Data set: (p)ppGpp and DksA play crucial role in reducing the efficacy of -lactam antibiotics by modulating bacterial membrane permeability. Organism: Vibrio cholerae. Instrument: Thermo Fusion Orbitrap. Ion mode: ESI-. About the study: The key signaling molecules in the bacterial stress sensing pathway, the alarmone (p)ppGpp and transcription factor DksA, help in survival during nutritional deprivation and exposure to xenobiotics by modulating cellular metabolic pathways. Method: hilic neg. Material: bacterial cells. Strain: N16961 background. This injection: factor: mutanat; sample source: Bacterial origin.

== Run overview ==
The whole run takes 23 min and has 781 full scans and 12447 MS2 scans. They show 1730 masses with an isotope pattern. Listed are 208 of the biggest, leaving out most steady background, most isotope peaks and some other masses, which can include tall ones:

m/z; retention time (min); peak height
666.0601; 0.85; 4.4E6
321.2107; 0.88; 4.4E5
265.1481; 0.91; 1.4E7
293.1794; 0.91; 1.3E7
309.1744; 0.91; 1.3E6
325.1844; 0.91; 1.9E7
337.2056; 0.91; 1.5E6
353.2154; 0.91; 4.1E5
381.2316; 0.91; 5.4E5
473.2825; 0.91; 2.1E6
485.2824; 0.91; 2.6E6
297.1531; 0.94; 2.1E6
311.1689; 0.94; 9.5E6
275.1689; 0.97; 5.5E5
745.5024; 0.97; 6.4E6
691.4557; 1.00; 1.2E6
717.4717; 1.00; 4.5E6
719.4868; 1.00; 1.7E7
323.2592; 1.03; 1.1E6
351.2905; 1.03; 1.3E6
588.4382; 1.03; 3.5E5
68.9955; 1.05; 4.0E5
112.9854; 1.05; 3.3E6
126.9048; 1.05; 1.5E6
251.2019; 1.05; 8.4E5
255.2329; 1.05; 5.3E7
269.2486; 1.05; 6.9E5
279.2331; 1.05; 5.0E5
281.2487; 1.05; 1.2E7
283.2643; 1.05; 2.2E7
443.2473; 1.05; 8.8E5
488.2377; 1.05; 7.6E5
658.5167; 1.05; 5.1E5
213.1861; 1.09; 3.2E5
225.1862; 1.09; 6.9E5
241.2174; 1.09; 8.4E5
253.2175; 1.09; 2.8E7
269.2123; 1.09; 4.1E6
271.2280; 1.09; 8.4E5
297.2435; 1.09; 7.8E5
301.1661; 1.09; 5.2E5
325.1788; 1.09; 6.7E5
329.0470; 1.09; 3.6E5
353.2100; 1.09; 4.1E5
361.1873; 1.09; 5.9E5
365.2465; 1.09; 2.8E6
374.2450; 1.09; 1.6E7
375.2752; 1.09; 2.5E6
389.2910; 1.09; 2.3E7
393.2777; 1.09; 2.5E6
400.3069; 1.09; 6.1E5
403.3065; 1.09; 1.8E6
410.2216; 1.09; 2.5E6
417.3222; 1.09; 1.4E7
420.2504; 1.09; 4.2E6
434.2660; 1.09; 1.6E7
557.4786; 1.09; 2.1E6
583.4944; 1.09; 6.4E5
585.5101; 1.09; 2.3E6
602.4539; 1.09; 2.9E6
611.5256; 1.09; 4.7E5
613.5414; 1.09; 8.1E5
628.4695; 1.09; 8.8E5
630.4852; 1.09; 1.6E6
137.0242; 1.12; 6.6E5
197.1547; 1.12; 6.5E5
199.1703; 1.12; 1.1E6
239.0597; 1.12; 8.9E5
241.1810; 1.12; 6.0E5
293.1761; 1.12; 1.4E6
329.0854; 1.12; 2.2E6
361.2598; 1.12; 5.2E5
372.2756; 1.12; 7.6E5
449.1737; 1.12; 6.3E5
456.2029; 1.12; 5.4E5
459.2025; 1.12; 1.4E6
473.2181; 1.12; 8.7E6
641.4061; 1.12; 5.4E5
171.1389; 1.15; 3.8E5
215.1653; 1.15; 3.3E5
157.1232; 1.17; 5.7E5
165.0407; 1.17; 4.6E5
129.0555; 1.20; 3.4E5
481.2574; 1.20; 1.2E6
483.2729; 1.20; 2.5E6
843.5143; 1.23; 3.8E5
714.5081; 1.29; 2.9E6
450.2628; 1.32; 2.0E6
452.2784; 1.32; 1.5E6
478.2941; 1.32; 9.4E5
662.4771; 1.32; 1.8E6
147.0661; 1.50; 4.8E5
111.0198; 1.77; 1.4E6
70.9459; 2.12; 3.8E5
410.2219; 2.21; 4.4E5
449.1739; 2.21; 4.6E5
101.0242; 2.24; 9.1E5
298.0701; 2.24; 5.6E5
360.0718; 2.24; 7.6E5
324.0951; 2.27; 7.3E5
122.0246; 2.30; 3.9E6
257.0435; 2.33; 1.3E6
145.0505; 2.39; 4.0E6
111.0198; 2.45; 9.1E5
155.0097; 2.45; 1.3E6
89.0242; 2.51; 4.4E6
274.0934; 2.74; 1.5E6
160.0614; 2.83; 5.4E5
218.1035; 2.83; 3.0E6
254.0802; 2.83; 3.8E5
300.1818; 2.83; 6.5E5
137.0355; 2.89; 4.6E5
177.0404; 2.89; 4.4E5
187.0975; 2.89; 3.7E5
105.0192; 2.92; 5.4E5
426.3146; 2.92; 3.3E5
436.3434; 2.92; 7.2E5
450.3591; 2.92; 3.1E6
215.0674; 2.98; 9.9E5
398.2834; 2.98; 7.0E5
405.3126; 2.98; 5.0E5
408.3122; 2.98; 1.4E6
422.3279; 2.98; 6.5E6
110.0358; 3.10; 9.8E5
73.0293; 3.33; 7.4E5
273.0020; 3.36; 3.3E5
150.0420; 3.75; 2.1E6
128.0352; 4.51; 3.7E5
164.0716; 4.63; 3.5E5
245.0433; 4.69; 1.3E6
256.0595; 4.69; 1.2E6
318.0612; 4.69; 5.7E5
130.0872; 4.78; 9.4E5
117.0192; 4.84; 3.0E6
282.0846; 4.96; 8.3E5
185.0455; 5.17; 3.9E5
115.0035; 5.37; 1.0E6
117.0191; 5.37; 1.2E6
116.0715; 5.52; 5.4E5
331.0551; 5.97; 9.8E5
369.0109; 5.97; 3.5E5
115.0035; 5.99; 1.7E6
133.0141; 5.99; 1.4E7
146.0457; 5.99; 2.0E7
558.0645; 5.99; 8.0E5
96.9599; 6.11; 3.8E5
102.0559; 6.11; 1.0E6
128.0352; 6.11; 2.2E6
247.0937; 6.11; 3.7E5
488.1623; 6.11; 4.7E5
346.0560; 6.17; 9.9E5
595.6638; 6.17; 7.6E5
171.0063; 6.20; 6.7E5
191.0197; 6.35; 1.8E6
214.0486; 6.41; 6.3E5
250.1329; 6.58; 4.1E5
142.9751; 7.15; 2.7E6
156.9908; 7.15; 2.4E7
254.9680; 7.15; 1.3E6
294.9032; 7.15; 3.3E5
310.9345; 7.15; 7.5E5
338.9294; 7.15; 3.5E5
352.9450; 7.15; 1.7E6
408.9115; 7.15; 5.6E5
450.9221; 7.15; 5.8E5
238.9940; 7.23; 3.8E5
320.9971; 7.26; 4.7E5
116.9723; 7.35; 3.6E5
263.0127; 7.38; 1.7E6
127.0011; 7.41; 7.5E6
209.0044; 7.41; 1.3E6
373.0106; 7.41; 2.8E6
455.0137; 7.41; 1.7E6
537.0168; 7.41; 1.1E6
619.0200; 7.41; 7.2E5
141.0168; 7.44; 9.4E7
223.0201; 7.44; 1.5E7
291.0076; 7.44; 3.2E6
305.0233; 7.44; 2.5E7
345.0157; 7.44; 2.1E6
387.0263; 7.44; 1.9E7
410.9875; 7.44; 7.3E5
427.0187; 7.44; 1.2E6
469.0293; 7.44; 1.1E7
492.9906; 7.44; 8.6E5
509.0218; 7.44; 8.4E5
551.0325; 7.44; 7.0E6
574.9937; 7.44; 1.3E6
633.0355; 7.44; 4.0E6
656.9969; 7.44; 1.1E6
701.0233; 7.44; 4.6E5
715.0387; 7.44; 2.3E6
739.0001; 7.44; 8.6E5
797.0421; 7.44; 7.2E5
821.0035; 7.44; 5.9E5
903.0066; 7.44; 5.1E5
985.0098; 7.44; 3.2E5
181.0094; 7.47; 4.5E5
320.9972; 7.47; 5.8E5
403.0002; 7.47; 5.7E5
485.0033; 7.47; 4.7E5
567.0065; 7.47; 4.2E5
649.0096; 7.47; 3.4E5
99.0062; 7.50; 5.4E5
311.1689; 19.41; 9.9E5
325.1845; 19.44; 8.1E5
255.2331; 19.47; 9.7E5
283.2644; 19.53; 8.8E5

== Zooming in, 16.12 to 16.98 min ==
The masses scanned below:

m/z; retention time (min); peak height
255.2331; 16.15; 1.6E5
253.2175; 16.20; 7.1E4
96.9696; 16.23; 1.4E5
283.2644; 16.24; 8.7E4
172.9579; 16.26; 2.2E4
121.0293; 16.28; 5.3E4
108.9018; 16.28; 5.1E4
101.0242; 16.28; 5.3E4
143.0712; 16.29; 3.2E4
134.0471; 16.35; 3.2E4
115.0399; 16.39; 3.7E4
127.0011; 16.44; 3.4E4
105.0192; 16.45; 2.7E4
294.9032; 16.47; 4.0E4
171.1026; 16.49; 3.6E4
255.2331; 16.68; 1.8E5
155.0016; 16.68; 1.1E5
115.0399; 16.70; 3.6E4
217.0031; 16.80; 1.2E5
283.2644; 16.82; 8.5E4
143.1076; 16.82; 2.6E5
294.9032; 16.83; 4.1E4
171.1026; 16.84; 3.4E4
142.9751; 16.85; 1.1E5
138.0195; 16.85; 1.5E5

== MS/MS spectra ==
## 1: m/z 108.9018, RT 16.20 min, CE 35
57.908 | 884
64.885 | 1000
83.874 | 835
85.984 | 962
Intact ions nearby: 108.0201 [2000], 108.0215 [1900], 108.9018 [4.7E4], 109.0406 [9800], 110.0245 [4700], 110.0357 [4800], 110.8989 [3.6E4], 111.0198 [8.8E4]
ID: Reads as inorganic or metal-containing ion. (p = 0.65)

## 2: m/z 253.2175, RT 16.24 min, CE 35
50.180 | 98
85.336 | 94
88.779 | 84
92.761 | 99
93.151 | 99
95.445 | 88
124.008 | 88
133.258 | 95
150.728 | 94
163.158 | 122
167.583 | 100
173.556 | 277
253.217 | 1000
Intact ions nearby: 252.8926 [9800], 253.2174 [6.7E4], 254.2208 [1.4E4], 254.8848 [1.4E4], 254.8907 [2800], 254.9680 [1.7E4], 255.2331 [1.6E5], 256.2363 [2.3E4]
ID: Ion formula probably C16H29O2-. This scan alone may not settle the call.

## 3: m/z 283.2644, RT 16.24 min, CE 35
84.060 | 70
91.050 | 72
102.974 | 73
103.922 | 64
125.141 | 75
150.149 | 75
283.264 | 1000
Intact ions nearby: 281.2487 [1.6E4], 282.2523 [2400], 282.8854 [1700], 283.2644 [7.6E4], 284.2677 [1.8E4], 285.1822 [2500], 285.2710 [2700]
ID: Ion formula probably C18H35O2-.

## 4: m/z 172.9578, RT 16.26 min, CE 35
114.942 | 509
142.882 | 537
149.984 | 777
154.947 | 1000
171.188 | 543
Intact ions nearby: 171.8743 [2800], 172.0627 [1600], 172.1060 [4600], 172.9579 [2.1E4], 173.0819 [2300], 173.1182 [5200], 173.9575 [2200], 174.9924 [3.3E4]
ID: Reads as inorganic or metal-containing ion. (p = 0.65)

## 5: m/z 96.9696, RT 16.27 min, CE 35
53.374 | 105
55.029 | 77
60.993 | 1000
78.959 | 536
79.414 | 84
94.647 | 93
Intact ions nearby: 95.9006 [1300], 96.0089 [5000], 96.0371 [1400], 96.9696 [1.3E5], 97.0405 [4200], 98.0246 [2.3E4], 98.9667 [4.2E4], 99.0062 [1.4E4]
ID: Ion CH2ClO3-, likely [M-H]- of CH3ClO3; structure open. This scan alone may not settle the call. (p = 0.77).
Peak formulas, by exact mass:
78.959 = CClO2- (loss of H2O)
60.993 = CHO3- (loss of HCl)
Ranked candidates:
chloromethanetriol, OC(O)(O)Cl as [M-H]-, p=0.28
Carbonic acid, O=C(O)O as [M+Cl]-, p=0.07
other, p=0.65

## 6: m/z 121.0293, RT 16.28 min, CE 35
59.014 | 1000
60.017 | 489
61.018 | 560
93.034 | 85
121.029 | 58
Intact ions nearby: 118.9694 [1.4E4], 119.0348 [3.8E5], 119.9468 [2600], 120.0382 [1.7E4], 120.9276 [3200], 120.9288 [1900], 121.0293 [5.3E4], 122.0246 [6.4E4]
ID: Ion C7H5O2-, likely [M-H]- of C7H6O2; structure open. Much of the strong signal is not assigned to this ion.

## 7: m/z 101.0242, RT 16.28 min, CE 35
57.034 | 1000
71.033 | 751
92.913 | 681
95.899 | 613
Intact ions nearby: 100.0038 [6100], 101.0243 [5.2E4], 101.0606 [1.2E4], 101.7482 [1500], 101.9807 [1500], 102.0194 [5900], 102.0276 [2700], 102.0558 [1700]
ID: Ion formula C4H5O3-; adduct and structure open. This scan alone may not settle the call. Much of the strong signal is not assigned to this ion.

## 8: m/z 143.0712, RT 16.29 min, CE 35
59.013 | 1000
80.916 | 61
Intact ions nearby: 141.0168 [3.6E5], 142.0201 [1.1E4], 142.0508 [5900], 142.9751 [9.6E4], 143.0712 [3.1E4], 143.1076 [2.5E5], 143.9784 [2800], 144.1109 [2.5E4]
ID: Ion C7H11O3-, likely [M-H]- of C7H12O3; structure open. (p = 0.70) The spectrum may be mixed.
Peak formulas, by exact mass:
59.013 = C2H3O2- (loss of C5H8O)

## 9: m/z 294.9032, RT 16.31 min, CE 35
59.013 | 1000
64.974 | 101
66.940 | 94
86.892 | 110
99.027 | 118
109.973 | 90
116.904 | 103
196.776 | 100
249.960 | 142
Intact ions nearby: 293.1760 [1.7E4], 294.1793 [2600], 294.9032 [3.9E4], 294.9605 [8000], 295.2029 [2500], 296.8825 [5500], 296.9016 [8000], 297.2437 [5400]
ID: Reads as inorganic or metal-containing ion. (p = 0.65)

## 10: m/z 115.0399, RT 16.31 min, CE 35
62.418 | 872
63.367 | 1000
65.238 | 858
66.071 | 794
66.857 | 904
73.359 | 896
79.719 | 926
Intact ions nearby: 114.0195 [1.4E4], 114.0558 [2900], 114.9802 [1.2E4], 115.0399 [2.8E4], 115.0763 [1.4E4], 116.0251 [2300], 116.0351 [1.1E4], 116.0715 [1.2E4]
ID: Ion formula probably C5H7O3-. This scan alone may not settle the call. Much of the strong signal is not assigned to this ion. The spectrum may be mixed.

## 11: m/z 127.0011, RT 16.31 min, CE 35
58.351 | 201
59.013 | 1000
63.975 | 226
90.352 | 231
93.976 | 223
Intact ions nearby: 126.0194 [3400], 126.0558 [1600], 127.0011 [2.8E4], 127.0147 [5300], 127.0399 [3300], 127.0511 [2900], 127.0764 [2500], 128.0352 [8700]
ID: Ion C3H4NaO4-, likely [M+Na-2H]- of C3H6O4; structure open. This ion alone may not settle the call. (p = 0.83).
Peak formulas, by exact mass:
59.013 = C2H3O2- (loss of CHNaO2)

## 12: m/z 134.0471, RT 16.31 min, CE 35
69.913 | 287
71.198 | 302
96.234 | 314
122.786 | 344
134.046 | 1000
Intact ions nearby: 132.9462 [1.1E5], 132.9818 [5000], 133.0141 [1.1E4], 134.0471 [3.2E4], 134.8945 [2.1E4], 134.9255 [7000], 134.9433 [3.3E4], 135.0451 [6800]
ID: Ion formula probably C5H4N5-. This scan alone may not settle the call. Much of the strong signal is not assigned to this ion.

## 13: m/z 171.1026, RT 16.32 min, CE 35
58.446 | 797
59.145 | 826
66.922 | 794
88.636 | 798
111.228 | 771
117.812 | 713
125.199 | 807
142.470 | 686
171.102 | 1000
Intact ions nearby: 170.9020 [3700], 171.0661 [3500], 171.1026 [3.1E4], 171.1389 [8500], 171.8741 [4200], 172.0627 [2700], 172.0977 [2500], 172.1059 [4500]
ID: Ion formula probably C9H15O3-. This scan alone may not settle the call. Much of the strong signal is not assigned to this ion.

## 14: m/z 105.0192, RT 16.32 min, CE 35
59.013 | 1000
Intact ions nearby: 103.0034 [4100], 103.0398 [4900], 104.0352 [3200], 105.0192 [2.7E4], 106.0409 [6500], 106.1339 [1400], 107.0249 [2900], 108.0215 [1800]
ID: Ion formula C3H5O4-; adduct and structure open. This scan alone may not settle the call. (p = 0.98).
Peak formulas, by exact mass:
59.013 = C2H3O2- (loss of CH2O2)

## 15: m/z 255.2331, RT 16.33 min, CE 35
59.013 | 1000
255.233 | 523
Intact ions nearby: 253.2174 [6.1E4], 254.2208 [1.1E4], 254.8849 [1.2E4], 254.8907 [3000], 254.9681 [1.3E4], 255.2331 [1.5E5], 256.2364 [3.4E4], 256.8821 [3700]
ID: Ion C16H31O2-, likely [M-H]- of C16H32O2; structure open. This scan alone may not settle the call. (p = 0.81).
Peak formulas, by exact mass:
255.233 = precursor
59.013 = C2H3O2-
Ranked candidates for C16H32O2 [M-H]-:
Tetradecyl acetate, CCCCCCCCCCCCCCOC(C)=O, p=0.11
other, p=0.89

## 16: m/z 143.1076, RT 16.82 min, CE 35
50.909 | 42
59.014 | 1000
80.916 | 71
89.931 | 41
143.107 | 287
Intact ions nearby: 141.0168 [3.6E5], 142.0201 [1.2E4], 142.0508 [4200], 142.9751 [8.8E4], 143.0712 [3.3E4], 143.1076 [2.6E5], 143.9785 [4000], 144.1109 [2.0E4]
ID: Ion C8H15O2-, likely [M-H]- of C8H16O2; structure open. This scan alone may not settle the call. (p = 0.73).
Peak formulas, by exact mass:
143.107 = precursor
59.014 = C2H3O2- (loss of C6H12)
Ranked candidates for C8H16O2 [M-H]-:
Hexyl acetate, CCCCCCOC(C)=O, p=0.22
other, p=0.78

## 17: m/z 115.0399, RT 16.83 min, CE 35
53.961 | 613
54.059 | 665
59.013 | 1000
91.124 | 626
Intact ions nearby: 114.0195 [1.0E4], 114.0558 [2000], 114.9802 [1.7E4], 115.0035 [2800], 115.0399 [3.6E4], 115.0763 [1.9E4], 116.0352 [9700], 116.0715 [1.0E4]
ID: Ion formula C5H7O3-; adduct and structure open. This scan alone may not settle the call. Much of the strong signal is not assigned to this ion. The spectrum may be mixed.

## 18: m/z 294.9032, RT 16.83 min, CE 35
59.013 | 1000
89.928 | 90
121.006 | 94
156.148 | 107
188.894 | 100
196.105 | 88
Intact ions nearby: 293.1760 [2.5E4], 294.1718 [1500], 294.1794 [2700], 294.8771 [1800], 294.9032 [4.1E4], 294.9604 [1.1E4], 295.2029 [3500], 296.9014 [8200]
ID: Likely salt cluster ion: C4H6O8ClK2-. This scan alone may not settle the call. (p = 0.95)

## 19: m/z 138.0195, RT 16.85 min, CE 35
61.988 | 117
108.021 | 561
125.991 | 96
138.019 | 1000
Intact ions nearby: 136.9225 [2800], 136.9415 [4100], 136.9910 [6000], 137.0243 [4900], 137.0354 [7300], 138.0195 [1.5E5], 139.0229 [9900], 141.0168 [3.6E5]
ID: Ion formula C6H4NO3-; adduct and structure open.

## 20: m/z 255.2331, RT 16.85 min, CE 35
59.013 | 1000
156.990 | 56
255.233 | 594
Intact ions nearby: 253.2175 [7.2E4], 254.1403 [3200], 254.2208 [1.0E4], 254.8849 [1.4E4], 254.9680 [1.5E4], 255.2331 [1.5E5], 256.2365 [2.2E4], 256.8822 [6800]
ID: Ion C16H31O2-, likely [M-H]- of C16H32O2; structure open. (p = 0.83).
Peak formulas, by exact mass:
255.233 = precursor
59.013 = C2H3O2-
Ranked candidates for C16H32O2 [M-H]-:
Tetradecyl acetate, CCCCCCCCCCCCCCOC(C)=O, p=0.13
tetradecan-2-yl acetate, CCCCCCCCCCCCC(C)OC(C)=O, p=0.03
other, p=0.84

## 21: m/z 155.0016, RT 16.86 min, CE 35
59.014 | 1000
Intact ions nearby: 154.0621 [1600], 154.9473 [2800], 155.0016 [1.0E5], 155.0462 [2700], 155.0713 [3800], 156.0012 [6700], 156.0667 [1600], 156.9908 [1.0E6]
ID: Ion formula probably C3H7O5S-. The call may need more than this one scan. (p = 0.79).
Peak formulas, by exact mass:
59.014 = C2H3O2- (loss of CH4O3S)
Ranked candidates for C3H8O5S [M-H]-:
LLQ, O=S(=O)(O)CC(O)CO, p=0.45
2,2-dihydroxypropane-1-sulfonic acid, CC(O)(O)CS(=O)(=O)O, p=0.03
other, p=0.52

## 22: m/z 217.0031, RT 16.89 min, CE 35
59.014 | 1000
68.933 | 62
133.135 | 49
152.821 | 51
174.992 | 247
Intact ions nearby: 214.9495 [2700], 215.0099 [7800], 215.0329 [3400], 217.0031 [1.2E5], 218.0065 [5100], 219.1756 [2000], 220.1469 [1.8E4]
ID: Losses from the precursor: C2H2O to 174.992. Tentative formulas, best first: C4H11O6P2-, score 0.23.

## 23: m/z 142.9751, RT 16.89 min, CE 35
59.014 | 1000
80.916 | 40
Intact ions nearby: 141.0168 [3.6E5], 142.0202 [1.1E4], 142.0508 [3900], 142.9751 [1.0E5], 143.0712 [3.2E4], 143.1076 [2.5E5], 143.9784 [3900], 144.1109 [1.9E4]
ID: Ion formula probably C2H4ClO5-. This ion alone may not settle the call. (p = 0.80) The spectrum may be mixed.

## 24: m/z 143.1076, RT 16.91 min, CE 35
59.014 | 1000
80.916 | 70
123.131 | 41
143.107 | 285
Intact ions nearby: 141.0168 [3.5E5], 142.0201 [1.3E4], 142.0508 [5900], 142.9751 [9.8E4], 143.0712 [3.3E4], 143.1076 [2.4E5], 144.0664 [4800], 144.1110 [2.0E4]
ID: Ion C8H15O2-, likely [M-H]- of C8H16O2; structure open. (p = 0.75).
Peak formulas, by exact mass:
143.107 = precursor
59.014 = C2H3O2- (loss of C6H12)
Ranked candidates for C8H16O2 [M-H]-:
Hexyl acetate, CCCCCCOC(C)=O, p=0.25
other, p=0.75

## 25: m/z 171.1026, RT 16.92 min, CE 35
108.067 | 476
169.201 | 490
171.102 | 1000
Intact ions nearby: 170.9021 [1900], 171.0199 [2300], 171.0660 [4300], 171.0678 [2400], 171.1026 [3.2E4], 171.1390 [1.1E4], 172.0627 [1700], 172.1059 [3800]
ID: Ion formula probably C9H15O3-. This scan alone may not settle the call.

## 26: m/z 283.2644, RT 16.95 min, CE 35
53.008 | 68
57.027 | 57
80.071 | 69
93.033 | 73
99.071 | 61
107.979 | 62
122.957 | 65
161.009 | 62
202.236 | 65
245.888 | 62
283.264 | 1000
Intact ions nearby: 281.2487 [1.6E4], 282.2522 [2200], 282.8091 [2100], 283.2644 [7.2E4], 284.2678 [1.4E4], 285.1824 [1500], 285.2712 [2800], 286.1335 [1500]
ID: Ion formula probably C18H35O2-.

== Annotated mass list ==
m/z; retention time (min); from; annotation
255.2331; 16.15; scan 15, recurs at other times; probably C16H32O2 [M-H]- (perhaps background, or a peak's tail)
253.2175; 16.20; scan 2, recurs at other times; tentatively C16H29O2- (perhaps background, or a peak's tail)
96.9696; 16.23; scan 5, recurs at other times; probably CH3ClO3 [M-H]- (perhaps background, or a peak's tail)
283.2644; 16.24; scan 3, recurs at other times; tentatively C18H35O2- (perhaps background, or a peak's tail)
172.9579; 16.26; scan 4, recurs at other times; probably an inorganic or metal-containing ion (perhaps background, or a peak's tail)
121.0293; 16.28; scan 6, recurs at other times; probably C7H6O2 [M-H]- (the spectrum may be mixed) (perhaps background, or a peak's tail)
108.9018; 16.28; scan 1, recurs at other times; probably an inorganic or metal-containing ion (perhaps background, or a peak's tail)
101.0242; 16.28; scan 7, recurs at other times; probably C4H5O3- (the spectrum may be mixed) (perhaps background, or a peak's tail)
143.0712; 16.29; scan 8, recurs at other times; probably C7H12O3 [M-H]- (the spectrum may be mixed) (perhaps background, or a peak's tail)
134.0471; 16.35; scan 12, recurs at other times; tentatively C5H4N5- (the spectrum may be mixed) (perhaps background, or a peak's tail)
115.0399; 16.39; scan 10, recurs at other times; tentatively C5H7O3- (the spectrum may be mixed) (perhaps background, or a peak's tail)
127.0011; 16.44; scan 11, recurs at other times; probably C3H6O4 [M+Na-2H]- (perhaps background, or a peak's tail)
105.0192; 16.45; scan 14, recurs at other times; probably C3H5O4- (perhaps background, or a peak's tail)
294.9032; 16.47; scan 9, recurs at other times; probably an inorganic or metal-containing ion (perhaps background, or a peak's tail)
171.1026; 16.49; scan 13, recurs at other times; tentatively C9H15O3- (the spectrum may be mixed) (perhaps background, or a peak's tail)
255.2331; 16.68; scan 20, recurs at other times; probably C16H32O2 [M-H]- (perhaps background, or a peak's tail)
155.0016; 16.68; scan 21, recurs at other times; tentatively C3H7O5S- (perhaps background, or a peak's tail)
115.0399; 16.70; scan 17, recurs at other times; probably C5H7O3- (the spectrum may be mixed) (perhaps background, or a peak's tail)
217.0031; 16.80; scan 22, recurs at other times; unknown (perhaps background, or a peak's tail)
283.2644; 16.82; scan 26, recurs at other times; tentatively C18H35O2- (perhaps background, or a peak's tail)
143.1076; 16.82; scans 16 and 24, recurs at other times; probably C8H16O2 [M-H]- (perhaps background, or a peak's tail)
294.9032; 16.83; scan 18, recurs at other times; probably a salt cluster ion (perhaps background, or a peak's tail)
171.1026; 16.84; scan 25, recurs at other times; tentatively C9H15O3- (perhaps background, or a peak's tail)
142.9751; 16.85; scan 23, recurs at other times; tentatively C2H4ClO5- (the spectrum may be mixed) (perhaps background, or a peak's tail)
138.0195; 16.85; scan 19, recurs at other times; probably C6H4NO3- (perhaps background, or a peak's tail)